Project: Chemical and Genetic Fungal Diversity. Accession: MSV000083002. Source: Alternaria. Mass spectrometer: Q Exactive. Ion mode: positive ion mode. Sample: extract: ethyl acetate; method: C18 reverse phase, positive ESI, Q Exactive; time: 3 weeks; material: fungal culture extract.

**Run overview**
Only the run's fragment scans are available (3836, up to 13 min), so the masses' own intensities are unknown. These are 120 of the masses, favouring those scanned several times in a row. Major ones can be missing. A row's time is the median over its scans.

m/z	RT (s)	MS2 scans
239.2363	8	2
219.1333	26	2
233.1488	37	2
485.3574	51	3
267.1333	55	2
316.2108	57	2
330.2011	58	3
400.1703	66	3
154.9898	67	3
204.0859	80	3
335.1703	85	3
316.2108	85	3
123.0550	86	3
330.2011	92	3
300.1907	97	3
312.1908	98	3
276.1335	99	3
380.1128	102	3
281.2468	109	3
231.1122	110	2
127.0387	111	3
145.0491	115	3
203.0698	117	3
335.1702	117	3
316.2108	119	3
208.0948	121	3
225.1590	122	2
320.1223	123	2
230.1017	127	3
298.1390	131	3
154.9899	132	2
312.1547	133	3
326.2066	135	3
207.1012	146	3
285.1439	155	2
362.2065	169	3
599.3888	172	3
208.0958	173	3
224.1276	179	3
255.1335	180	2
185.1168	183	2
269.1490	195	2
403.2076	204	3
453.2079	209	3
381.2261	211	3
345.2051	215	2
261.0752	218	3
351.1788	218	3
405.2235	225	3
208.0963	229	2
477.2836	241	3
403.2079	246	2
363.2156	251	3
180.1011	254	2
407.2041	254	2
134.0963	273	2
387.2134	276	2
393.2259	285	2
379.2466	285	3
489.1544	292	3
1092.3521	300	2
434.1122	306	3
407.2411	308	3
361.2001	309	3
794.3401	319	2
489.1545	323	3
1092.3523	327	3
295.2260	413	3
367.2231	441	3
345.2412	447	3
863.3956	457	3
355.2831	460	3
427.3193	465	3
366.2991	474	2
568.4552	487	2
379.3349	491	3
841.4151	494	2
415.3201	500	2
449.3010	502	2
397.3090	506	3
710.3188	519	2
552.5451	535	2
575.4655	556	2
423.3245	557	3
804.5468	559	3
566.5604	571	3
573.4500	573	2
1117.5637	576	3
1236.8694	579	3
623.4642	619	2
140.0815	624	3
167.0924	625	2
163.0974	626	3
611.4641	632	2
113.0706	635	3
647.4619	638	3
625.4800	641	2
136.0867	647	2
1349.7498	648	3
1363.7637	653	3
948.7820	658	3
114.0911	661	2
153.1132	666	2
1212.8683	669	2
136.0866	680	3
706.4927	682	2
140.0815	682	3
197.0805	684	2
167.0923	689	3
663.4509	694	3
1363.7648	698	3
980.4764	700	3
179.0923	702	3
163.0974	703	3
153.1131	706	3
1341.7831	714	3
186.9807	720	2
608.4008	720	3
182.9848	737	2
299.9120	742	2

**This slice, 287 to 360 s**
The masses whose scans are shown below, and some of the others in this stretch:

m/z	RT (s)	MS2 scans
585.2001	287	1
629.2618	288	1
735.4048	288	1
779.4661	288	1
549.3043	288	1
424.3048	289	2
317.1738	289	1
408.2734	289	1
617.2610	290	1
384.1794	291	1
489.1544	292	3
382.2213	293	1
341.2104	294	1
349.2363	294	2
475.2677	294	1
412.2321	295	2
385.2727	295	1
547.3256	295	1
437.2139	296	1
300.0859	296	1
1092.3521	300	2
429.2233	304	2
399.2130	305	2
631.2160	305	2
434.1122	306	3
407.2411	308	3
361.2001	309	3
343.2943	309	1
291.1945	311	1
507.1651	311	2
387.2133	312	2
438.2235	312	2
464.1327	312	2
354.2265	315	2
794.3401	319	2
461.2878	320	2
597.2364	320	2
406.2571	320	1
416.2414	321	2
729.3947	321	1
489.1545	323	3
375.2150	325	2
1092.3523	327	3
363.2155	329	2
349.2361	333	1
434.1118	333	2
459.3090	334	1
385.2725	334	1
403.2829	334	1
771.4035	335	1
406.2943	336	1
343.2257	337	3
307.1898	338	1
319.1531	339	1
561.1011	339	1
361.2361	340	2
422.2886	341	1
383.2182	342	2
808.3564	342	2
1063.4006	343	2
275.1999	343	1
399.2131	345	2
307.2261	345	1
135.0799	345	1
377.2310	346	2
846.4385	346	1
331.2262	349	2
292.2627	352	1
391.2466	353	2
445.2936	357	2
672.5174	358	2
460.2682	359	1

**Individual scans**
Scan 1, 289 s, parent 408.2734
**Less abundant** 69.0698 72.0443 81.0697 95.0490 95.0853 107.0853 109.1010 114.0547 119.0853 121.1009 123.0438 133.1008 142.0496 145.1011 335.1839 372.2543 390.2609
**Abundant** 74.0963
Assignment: Ion formula C23H38NO5+; adduct and structure open. A better scan would help confirm this. Estimated probability 0.94.
Peak formulas, by exact mass: m/z 69.0698 C5H9+ | m/z 72.0443 C3H6NO+ | m/z 74.0963 C4H12N+ | m/z 81.0697 C6H9+ | m/z 95.0490 C6H7O+ | m/z 95.0853 C7H11+ | m/z 107.0853 C8H11+ | m/z 109.1010 C8H13+ | m/z 114.0547 C5H8NO2+ | m/z 119.0853 C9H11+ | m/z 121.1009 C9H13+ | m/z 123.0438 C7H7O2+ | m/z 133.1008 C10H13+ | m/z 142.0496 C6H8NO3+ | m/z 145.1011 C11H13+ | m/z 335.1839 C19H27O5+

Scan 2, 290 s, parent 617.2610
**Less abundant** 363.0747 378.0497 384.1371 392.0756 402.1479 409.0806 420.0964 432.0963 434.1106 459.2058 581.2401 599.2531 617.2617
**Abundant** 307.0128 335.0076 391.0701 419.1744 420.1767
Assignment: Tentative formulas, best first: C36H38N2NaO6+ 0.17.

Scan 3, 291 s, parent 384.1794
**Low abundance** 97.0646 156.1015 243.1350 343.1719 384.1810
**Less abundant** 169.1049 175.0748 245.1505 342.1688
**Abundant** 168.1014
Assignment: Best ion formula, uncertain: C22H26NO5+. Another ion of the same compound would help confirm this. Estimated probability 0.87.
Peak formulas, by exact mass: m/z 168.1014 C9H14NO2+ | m/z 175.0748 C11H11O2+ | m/z 342.1688 C20H24NO4+ | m/z 384.1810 C22H26NO5+ (precursor)

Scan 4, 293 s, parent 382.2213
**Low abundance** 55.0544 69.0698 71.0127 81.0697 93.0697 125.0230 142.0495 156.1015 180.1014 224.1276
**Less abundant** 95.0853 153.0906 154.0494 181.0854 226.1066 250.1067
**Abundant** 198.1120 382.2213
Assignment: Best ion formula, uncertain: C20H32NO6+. A better scan would help confirm this. Estimated probability 0.70.
Peak formulas, by exact mass: m/z 55.0544 C4H7+ | m/z 69.0698 C5H9+ | m/z 71.0127 C3H3O2+ | m/z 81.0697 C6H9+ | m/z 93.0697 C7H9+ | m/z 95.0853 C7H11+ | m/z 125.0230 C6H5O3+ | m/z 142.0495 C6H8NO3+ | m/z 153.0906 C9H13O2+ | m/z 154.0494 C7H8NO3+ | m/z 156.1015 C8H14NO2+ | m/z 180.1014 C10H14NO2+ | m/z 181.0854 C10H13O3+ | m/z 198.1120 C10H16NO3+ | m/z 224.1276 C12H18NO3+ | m/z 226.1066 C11H16NO4+ | m/z 250.1067 C13H16NO4+ | m/z 382.2213 C20H32NO6+ (precursor)

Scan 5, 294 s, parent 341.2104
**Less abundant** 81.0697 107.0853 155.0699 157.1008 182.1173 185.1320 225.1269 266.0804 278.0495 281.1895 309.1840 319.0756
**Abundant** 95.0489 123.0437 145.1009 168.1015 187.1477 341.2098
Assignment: Ion formula C22H29O3+; adduct and structure open. Estimated probability 1.00.
Peak formulas, by exact mass: m/z 81.0697 C6H9+ | m/z 95.0489 C6H7O+ | m/z 107.0853 C8H11+ | m/z 123.0437 C7H7O2+ | m/z 145.1009 C11H13+ | m/z 155.0699 C8H11O3+ | m/z 157.1008 C12H13+ | m/z 185.1320 C14H17+ | m/z 187.1477 C14H19+ | m/z 225.1269 C16H17O+ | m/z 281.1895 C20H25O+ | m/z 309.1840 C21H25O2+ | m/z 341.2098 C22H29O3+ (precursor)

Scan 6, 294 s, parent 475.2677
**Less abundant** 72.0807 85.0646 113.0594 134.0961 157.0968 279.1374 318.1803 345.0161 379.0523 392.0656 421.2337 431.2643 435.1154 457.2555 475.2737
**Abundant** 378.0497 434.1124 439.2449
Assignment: Best ion formula, uncertain: C27H39O7+. Much of the strong signal is not assigned to this ion.

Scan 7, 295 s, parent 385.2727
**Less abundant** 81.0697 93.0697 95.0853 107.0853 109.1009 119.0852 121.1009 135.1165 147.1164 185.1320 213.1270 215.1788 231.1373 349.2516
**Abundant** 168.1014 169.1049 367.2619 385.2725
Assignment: Tentatively terpestacin, CC1=CCC2(C)C(=O)C(O)=C(C(C)CO)C2CC=C(C)C(O)CCC(C)=CCC1 (C25H38O4, [M+H-H2O]+). Estimated probability 0.58.
Peak formulas, by exact mass: m/z 81.0697 C6H9+ | m/z 93.0697 C7H9+ | m/z 95.0853 C7H11+ | m/z 107.0853 C8H11+ | m/z 109.1009 C8H13+ | m/z 119.0852 C9H11+ | m/z 121.1009 C9H13+ | m/z 135.1165 C10H15+ | m/z 147.1164 C11H15+ | m/z 185.1320 C14H17+ | m/z 213.1270 C15H17O+ | m/z 215.1788 C16H23+ | m/z 231.1373 C15H19O2+ | m/z 349.2516 C25H33O+ | m/z 367.2619 C25H35O2+ | m/z 385.2725 C25H37O3+ (precursor)
Ranked candidates: terpestacin, CC1=CCC2(C)C(=O)C(O)=C(C(C)CO)C2CC=C(C)C(O)CCC(C)=CCC1 as [M+H-H2O]+ (0.58) | C=C(C)C1CCC2(C)CCC3(C)CC4C(C(=O)C(O)C4C)C(C=O)=CCC3C12 as [M+H]+ (0.03) | something else (0.39)

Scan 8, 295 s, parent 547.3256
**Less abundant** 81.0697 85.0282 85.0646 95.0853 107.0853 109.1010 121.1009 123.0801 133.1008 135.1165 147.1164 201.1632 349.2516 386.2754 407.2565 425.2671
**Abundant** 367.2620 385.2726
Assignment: C31H47O8+; most likely C31H46O8 as [M+H]+. No structure assigned. A better scan would help confirm this. Estimated probability 0.79.
Peak formulas, by exact mass: m/z 81.0697 C6H9+ | m/z 85.0282 C4H5O2+ | m/z 85.0646 C5H9O+ | m/z 95.0853 C7H11+ | m/z 107.0853 C8H11+ | m/z 109.1010 C8H13+ | m/z 121.1009 C9H13+ | m/z 123.0801 C8H11O+ | m/z 133.1008 C10H13+ | m/z 135.1165 C10H15+ | m/z 147.1164 C11H15+ | m/z 201.1632 C15H21+ | m/z 349.2516 C25H33O+ | m/z 367.2620 C25H35O2+ | m/z 385.2726 C25H37O3+ | m/z 425.2671 C27H37O4+

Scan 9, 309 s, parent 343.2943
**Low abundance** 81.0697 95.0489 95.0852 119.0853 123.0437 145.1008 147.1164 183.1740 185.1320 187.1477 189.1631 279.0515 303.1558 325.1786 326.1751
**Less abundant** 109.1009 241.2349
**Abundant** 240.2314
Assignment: Ion formula C19H39N2O3+; adduct and structure open. Estimated probability 1.00.
Peak formulas, by exact mass: m/z 109.1009 C8H13+ | m/z 240.2314 C15H30NO+

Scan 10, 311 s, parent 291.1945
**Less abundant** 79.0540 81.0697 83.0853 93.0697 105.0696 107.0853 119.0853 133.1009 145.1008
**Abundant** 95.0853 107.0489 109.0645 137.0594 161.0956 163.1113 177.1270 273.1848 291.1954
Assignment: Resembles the [M+H-H2O]+ spectrum of FA 18:4;O (m/z 275.2006); the precursor differs by +O. Ion formula C18H27O3+. The scaffold is a hypothesis.
Peak formulas, by exact mass: m/z 79.0540 C6H7+ | m/z 81.0697 C6H9+ | m/z 83.0853 C6H11+ | m/z 93.0697 C7H9+ | m/z 95.0853 C7H11+ | m/z 105.0696 C8H9+ | m/z 107.0489 C7H7O+ | m/z 107.0853 C8H11+ | m/z 109.0645 C7H9O+ | m/z 119.0853 C9H11+ | m/z 133.1009 C10H13+ | m/z 137.0594 C8H9O2+ | m/z 145.1008 C11H13+ | m/z 161.0956 C11H13O+ | m/z 163.1113 C11H15O+ | m/z 177.1270 C12H17O+ | m/z 273.1848 C18H25O2+ | m/z 291.1954 C18H27O3+ (precursor)

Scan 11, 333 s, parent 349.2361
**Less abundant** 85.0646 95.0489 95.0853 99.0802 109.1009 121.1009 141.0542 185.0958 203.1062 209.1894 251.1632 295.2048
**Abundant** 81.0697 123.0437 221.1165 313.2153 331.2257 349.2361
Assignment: Ion formula C21H33O4+; adduct and structure open. Estimated probability 1.00. Likely class: Prenol lipids.
Peak formulas, by exact mass: m/z 81.0697 C6H9+ | m/z 85.0646 C5H9O+ | m/z 95.0489 C6H7O+ | m/z 95.0853 C7H11+ | m/z 99.0802 C6H11O+ | m/z 109.1009 C8H13+ | m/z 121.1009 C9H13+ | m/z 123.0437 C7H7O2+ | m/z 141.0542 C7H9O3+ | m/z 185.0958 C13H13O+ | m/z 203.1062 C13H15O2+ | m/z 209.1894 C14H25O+ | m/z 221.1165 C13H17O3+ | m/z 251.1632 C15H23O3+ | m/z 295.2048 C21H27O+ | m/z 313.2153 C21H29O2+ | m/z 331.2257 C21H31O3+ | m/z 349.2361 C21H33O4+ (precursor)

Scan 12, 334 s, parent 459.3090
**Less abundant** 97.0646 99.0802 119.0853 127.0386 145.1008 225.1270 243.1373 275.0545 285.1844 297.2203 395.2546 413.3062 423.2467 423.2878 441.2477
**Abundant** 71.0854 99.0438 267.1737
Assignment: Ion formula C28H43O5+; adduct and structure open. Estimated probability 0.93.
Peak formulas, by exact mass: m/z 71.0854 C5H11+ | m/z 97.0646 C6H9O+ | m/z 99.0438 C5H7O2+ | m/z 99.0802 C6H11O+ | m/z 119.0853 C9H11+ | m/z 127.0386 C6H7O3+ | m/z 145.1008 C11H13+ | m/z 225.1270 C16H17O+ | m/z 243.1373 C16H19O2+ | m/z 267.1737 C19H23O+ | m/z 285.1844 C19H25O2+ | m/z 297.2203 C21H29O+ | m/z 423.2878 C28H39O3+

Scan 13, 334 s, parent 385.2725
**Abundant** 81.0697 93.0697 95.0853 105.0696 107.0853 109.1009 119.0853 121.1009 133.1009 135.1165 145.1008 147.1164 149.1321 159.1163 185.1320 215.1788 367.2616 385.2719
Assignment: Ion formula C25H37O3+; adduct and structure open. Estimated probability 1.00. Likely class: Prenol lipids.
Peak formulas, by exact mass: m/z 81.0697 C6H9+ | m/z 93.0697 C7H9+ | m/z 95.0853 C7H11+ | m/z 105.0696 C8H9+ | m/z 107.0853 C8H11+ | m/z 109.1009 C8H13+ | m/z 119.0853 C9H11+ | m/z 121.1009 C9H13+ | m/z 133.1009 C10H13+ | m/z 135.1165 C10H15+ | m/z 145.1008 C11H13+ | m/z 147.1164 C11H15+ | m/z 149.1321 C11H17+ | m/z 159.1163 C12H15+ | m/z 185.1320 C14H17+ | m/z 215.1788 C16H23+ | m/z 367.2616 C25H35O2+ | m/z 385.2719 C25H37O3+ (precursor)

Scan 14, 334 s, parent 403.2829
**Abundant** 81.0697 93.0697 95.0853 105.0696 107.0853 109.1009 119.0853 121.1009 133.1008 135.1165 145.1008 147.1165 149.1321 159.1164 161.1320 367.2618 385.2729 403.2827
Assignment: Tentatively terpestacin, CC1=CCC2(C)C(=O)C(O)=C(C(C)CO)C2CC=C(C)C(O)CCC(C)=CCC1 (C25H38O4, [M+H]+). Estimated probability 0.51.
Peak formulas, by exact mass: m/z 81.0697 C6H9+ | m/z 93.0697 C7H9+ | m/z 95.0853 C7H11+ | m/z 105.0696 C8H9+ | m/z 107.0853 C8H11+ | m/z 109.1009 C8H13+ | m/z 119.0853 C9H11+ | m/z 121.1009 C9H13+ | m/z 133.1008 C10H13+ | m/z 135.1165 C10H15+ | m/z 145.1008 C11H13+ | m/z 147.1165 C11H15+ | m/z 149.1321 C11H17+ | m/z 159.1164 C12H15+ | m/z 161.1320 C12H17+ | m/z 367.2618 C25H35O2+ | m/z 385.2729 C25H37O3+ | m/z 403.2827 C25H39O4+ (precursor)
Ranked candidates for C25H38O4 [M+H]+: terpestacin, CC1=CCC2(C)C(=O)C(O)=C(C(C)CO)C2CC=C(C)C(O)CCC(C)=CCC1 (0.51) | something else (0.49)

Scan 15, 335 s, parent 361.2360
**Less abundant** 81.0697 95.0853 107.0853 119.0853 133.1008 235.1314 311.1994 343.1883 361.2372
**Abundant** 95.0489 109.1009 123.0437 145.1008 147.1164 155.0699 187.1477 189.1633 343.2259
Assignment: Ion formula C22H33O4+; adduct and structure open. Estimated probability 1.00. Likely class: Prenol lipids.
Peak formulas, by exact mass: m/z 81.0697 C6H9+ | m/z 95.0489 C6H7O+ | m/z 95.0853 C7H11+ | m/z 107.0853 C8H11+ | m/z 109.1009 C8H13+ | m/z 119.0853 C9H11+ | m/z 123.0437 C7H7O2+ | m/z 133.1008 C10H13+ | m/z 145.1008 C11H13+ | m/z 147.1164 C11H15+ | m/z 155.0699 C8H11O3+ | m/z 187.1477 C14H19+ | m/z 189.1633 C14H21+ | m/z 235.1314 C14H19O3+ | m/z 311.1994 C21H27O2+ | m/z 343.2259 C22H31O3+ | m/z 361.2372 C22H33O4+ (precursor)

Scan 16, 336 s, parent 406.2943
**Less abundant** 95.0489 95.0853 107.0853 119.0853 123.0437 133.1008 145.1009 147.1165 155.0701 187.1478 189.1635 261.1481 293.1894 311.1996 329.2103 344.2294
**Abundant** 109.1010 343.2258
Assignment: Ion formula C24H40NO4+; adduct and structure open. Estimated probability 0.99. Likely class: Prenol lipids.
Peak formulas, by exact mass: m/z 95.0489 C6H7O+ | m/z 95.0853 C7H11+ | m/z 107.0853 C8H11+ | m/z 109.1010 C8H13+ | m/z 119.0853 C9H11+ | m/z 123.0437 C7H7O2+ | m/z 133.1008 C10H13+ | m/z 145.1009 C11H13+ | m/z 147.1165 C11H15+ | m/z 155.0701 C8H11O3+ | m/z 187.1478 C14H19+ | m/z 189.1635 C14H21+ | m/z 261.1481 C16H21O3+ | m/z 293.1894 C21H25O+ | m/z 311.1996 C21H27O2+ | m/z 329.2103 C21H29O3+ | m/z 343.2258 C22H31O3+

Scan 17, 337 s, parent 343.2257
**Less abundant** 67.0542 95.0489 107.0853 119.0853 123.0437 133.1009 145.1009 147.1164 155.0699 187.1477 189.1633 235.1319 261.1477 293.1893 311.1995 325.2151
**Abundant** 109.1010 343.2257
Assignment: Ion formula C22H31O3+; adduct and structure open. Estimated probability 1.00. Likely class: Prenol lipids.
Peak formulas, by exact mass: m/z 67.0542 C5H7+ | m/z 95.0489 C6H7O+ | m/z 107.0853 C8H11+ | m/z 109.1010 C8H13+ | m/z 119.0853 C9H11+ | m/z 123.0437 C7H7O2+ | m/z 133.1009 C10H13+ | m/z 145.1009 C11H13+ | m/z 147.1164 C11H15+ | m/z 155.0699 C8H11O3+ | m/z 187.1477 C14H19+ | m/z 189.1633 C14H21+ | m/z 235.1319 C14H19O3+ | m/z 261.1477 C16H21O3+ | m/z 293.1893 C21H25O+ | m/z 311.1995 C21H27O2+ | m/z 325.2151 C22H29O2+ | m/z 343.2257 C22H31O3+ (precursor)

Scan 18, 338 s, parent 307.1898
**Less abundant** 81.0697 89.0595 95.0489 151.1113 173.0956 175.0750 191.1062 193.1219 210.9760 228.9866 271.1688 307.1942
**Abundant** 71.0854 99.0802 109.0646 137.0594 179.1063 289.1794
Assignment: Ion formula C18H27O4+; adduct and structure open. Estimated probability 1.00.
Peak formulas, by exact mass: m/z 71.0854 C5H11+ | m/z 81.0697 C6H9+ | m/z 95.0489 C6H7O+ | m/z 99.0802 C6H11O+ | m/z 109.0646 C7H9O+ | m/z 137.0594 C8H9O2+ | m/z 151.1113 C10H15O+ | m/z 173.0956 C12H13O+ | m/z 175.0750 C11H11O2+ | m/z 179.1063 C11H15O2+ | m/z 191.1062 C12H15O2+ | m/z 193.1219 C12H17O2+ | m/z 271.1688 C18H23O2+ | m/z 289.1794 C18H25O3+

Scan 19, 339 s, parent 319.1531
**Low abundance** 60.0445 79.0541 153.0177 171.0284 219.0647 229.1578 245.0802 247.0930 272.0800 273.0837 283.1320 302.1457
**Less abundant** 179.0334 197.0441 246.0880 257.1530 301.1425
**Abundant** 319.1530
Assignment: C18H23O5+; most likely C18H22O5 as [M+H]+. No structure assigned. Estimated probability 0.94.
Peak formulas, by exact mass: m/z 79.0541 C6H7+ | m/z 153.0177 C7H5O4+ | m/z 171.0284 C7H7O5+ | m/z 179.0334 C9H7O4+ | m/z 197.0441 C9H9O5+ | m/z 219.0647 C12H11O4+ | m/z 229.1578 C16H21O+ | m/z 245.0802 C14H13O4+ | m/z 246.0880 C14H14O4+• | m/z 257.1530 C17H21O2+ | m/z 283.1320 C18H19O3+ | m/z 301.1425 C18H21O4+ | m/z 319.1530 C18H23O5+ (precursor)

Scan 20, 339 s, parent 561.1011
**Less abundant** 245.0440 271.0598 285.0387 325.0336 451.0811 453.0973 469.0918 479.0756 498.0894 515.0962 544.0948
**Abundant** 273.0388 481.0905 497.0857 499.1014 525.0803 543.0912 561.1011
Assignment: Ion formula C29H21O12+; adduct and structure open. Estimated probability 0.99.
Peak formulas, by exact mass: m/z 245.0440 C13H9O5+ | m/z 271.0598 C15H11O5+ | m/z 273.0388 C14H9O6+ | m/z 285.0387 C15H9O6+ | m/z 325.0336 C17H9O7+ | m/z 451.0811 C27H15O7+ | m/z 453.0973 C27H17O7+ | m/z 469.0918 C27H17O8+ | m/z 479.0756 C28H15O8+ | m/z 481.0905 C28H17O8+ | m/z 497.0857 C28H17O9+ | m/z 499.1014 C28H19O9+ | m/z 515.0962 C28H19O10+ | m/z 525.0803 C29H17O10+ | m/z 543.0912 C29H19O11+ | m/z 561.1011 C29H21O12+ (precursor)

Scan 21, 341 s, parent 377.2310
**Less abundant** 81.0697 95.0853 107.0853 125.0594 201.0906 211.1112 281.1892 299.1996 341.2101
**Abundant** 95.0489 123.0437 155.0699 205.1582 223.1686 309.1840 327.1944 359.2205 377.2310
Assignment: Ion formula C22H33O5+; adduct and structure open. Estimated probability 1.00. Likely class: Prenol lipids.
Peak formulas, by exact mass: m/z 81.0697 C6H9+ | m/z 95.0489 C6H7O+ | m/z 95.0853 C7H11+ | m/z 107.0853 C8H11+ | m/z 123.0437 C7H7O2+ | m/z 125.0594 C7H9O2+ | m/z 155.0699 C8H11O3+ | m/z 201.0906 C13H13O2+ | m/z 205.1582 C14H21O+ | m/z 223.1686 C14H23O2+ | m/z 281.1892 C20H25O+ | m/z 299.1996 C20H27O2+ | m/z 309.1840 C21H25O2+ | m/z 327.1944 C21H27O3+ | m/z 341.2101 C22H29O3+ | m/z 359.2205 C22H31O4+ | m/z 377.2310 C22H33O5+ (precursor)

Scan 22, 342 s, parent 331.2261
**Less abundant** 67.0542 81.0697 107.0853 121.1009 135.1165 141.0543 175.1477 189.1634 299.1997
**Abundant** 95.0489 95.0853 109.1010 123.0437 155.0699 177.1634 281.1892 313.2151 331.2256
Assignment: Ion formula C21H31O3+; adduct and structure open. Estimated probability 1.00.
Peak formulas, by exact mass: m/z 67.0542 C5H7+ | m/z 81.0697 C6H9+ | m/z 95.0489 C6H7O+ | m/z 95.0853 C7H11+ | m/z 107.0853 C8H11+ | m/z 109.1010 C8H13+ | m/z 121.1009 C9H13+ | m/z 123.0437 C7H7O2+ | m/z 135.1165 C10H15+ | m/z 141.0543 C7H9O3+ | m/z 155.0699 C8H11O3+ | m/z 175.1477 C13H19+ | m/z 177.1634 C13H21+ | m/z 189.1634 C14H21+ | m/z 281.1892 C20H25O+ | m/z 299.1997 C20H27O2+ | m/z 313.2151 C21H29O2+ | m/z 331.2256 C21H31O3+ (precursor)

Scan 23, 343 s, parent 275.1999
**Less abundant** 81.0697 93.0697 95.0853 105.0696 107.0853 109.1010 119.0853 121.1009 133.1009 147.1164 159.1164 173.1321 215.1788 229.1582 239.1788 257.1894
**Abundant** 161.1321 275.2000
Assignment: Ion formula C18H27O2+; adduct and structure open. Estimated probability 1.00. Likely class: Fatty Acyls.
Peak formulas, by exact mass: m/z 81.0697 C6H9+ | m/z 93.0697 C7H9+ | m/z 95.0853 C7H11+ | m/z 105.0696 C8H9+ | m/z 107.0853 C8H11+ | m/z 109.1010 C8H13+ | m/z 119.0853 C9H11+ | m/z 121.1009 C9H13+ | m/z 133.1009 C10H13+ | m/z 147.1164 C11H15+ | m/z 159.1164 C12H15+ | m/z 161.1321 C12H17+ | m/z 173.1321 C13H17+ | m/z 215.1788 C16H23+ | m/z 229.1582 C16H21O+ | m/z 239.1788 C18H23+ | m/z 257.1894 C18H25O+ | m/z 275.2000 C18H27O2+ (precursor)

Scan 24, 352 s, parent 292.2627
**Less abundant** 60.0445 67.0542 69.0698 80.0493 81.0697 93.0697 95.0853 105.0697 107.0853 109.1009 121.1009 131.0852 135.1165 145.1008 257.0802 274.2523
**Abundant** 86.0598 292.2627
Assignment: Ion formula C19H34NO+; adduct and structure open. Estimated probability 0.92.
Peak formulas, by exact mass: m/z 60.0445 C2H6NO+ | m/z 67.0542 C5H7+ | m/z 69.0698 C5H9+ | m/z 80.0493 C5H6N+ | m/z 81.0697 C6H9+ | m/z 86.0598 C4H8NO+ | m/z 93.0697 C7H9+ | m/z 95.0853 C7H11+ | m/z 105.0697 C8H9+ | m/z 107.0853 C8H11+ | m/z 109.1009 C8H13+ | m/z 121.1009 C9H13+ | m/z 131.0852 C10H11+ | m/z 135.1165 C10H15+ | m/z 145.1008 C11H13+ | m/z 274.2523 C19H32N+ | m/z 292.2627 C19H34NO+ (precursor)

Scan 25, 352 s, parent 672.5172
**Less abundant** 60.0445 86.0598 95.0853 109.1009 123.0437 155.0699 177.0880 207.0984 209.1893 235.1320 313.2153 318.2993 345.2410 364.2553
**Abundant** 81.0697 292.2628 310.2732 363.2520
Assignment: Best ion formula, uncertain: C41H70NO6+. Estimated probability 0.66.
Peak formulas, by exact mass: m/z 60.0445 C2H6NO+ | m/z 81.0697 C6H9+ | m/z 86.0598 C4H8NO+ | m/z 95.0853 C7H11+ | m/z 109.1009 C8H13+ | m/z 123.0437 C7H7O2+ | m/z 155.0699 C8H11O3+ | m/z 209.1893 C14H25O+ | m/z 235.1320 C14H19O3+ | m/z 292.2628 C19H34NO+ | m/z 310.2732 C19H36NO2+ | m/z 313.2153 C21H29O2+ | m/z 318.2993 C18H40NO3+ | m/z 345.2410 C22H33O3+ | m/z 363.2520 C22H35O4+

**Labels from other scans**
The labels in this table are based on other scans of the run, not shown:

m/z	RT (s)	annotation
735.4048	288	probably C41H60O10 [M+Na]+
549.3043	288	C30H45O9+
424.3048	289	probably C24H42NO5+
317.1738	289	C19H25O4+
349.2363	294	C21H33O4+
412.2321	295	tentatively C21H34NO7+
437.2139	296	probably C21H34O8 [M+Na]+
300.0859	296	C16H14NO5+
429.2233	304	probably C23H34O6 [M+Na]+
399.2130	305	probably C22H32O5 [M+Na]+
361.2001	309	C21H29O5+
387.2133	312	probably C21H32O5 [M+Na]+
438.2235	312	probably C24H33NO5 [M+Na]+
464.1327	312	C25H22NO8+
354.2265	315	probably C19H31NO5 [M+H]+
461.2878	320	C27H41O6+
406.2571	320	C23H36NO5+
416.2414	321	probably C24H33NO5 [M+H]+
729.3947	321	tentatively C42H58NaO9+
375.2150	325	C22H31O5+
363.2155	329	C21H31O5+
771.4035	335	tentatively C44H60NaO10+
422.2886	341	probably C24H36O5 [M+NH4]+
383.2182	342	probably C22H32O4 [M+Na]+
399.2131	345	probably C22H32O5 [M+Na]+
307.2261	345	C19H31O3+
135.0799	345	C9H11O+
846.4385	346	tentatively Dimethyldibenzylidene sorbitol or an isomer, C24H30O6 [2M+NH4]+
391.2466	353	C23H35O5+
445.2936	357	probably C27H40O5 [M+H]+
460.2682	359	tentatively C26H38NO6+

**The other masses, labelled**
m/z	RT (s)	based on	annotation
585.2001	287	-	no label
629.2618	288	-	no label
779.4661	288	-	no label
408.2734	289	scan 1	probably C23H38NO5+
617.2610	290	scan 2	no label
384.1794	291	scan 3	tentatively C22H26NO5+
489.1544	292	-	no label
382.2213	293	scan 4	tentatively C20H32NO6+
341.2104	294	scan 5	C22H29O3+
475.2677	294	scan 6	tentatively C27H39O7+ (the spectrum may be mixed)
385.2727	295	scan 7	tentatively terpestacin, C25H38O4 [M+H-H2O]+
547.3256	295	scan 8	probably C31H46O8 [M+H]+
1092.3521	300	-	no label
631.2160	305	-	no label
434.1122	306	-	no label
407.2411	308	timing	probably [M+H]+ of the molecule that gives 429.2233 (C23H34O6)
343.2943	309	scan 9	C19H39N2O3+
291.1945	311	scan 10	C18H27O3+
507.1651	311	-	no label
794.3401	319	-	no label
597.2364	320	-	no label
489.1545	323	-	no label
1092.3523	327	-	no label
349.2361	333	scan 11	C21H33O4+
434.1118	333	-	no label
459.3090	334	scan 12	C28H43O5+
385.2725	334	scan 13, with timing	probably [M+H-H2O]+ of the molecule that gives 403.2829 (tentatively terpestacin)
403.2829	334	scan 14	tentatively terpestacin, C25H38O4 [M+H]+
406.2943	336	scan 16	C24H40NO4+
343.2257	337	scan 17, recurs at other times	C22H31O3+ (perhaps background, or a peak's tail)
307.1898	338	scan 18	C18H27O4+
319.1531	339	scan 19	probably C18H22O5 [M+H]+
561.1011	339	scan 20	C29H21O12+
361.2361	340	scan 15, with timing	probably [M+H]+ of the molecule that gives 383.2182 (C22H32O4)
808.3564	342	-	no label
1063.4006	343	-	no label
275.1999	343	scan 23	C18H27O2+
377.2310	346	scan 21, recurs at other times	C22H33O5+ (perhaps background, or a peak's tail)
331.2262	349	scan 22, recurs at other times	C21H31O3+ (perhaps background, or a peak's tail)
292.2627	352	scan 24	C19H34NO+
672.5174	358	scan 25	tentatively C41H70NO6+

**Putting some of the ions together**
- At 304 s, 2 masses probably come from one molecule, C23H34O6: 429.2233 [M+Na]+ and 407.2411 [M+H]+.
- At 334 s, 2 masses probably come from one molecule, tentatively terpestacin (C25H38O4): 403.2829 [M+H]+ and 385.2725 [M+H-H2O]+.
- At 342 s, 2 masses probably come from one molecule, C22H32O4: 383.2182 [M+Na]+ and 361.2361 [M+H]+.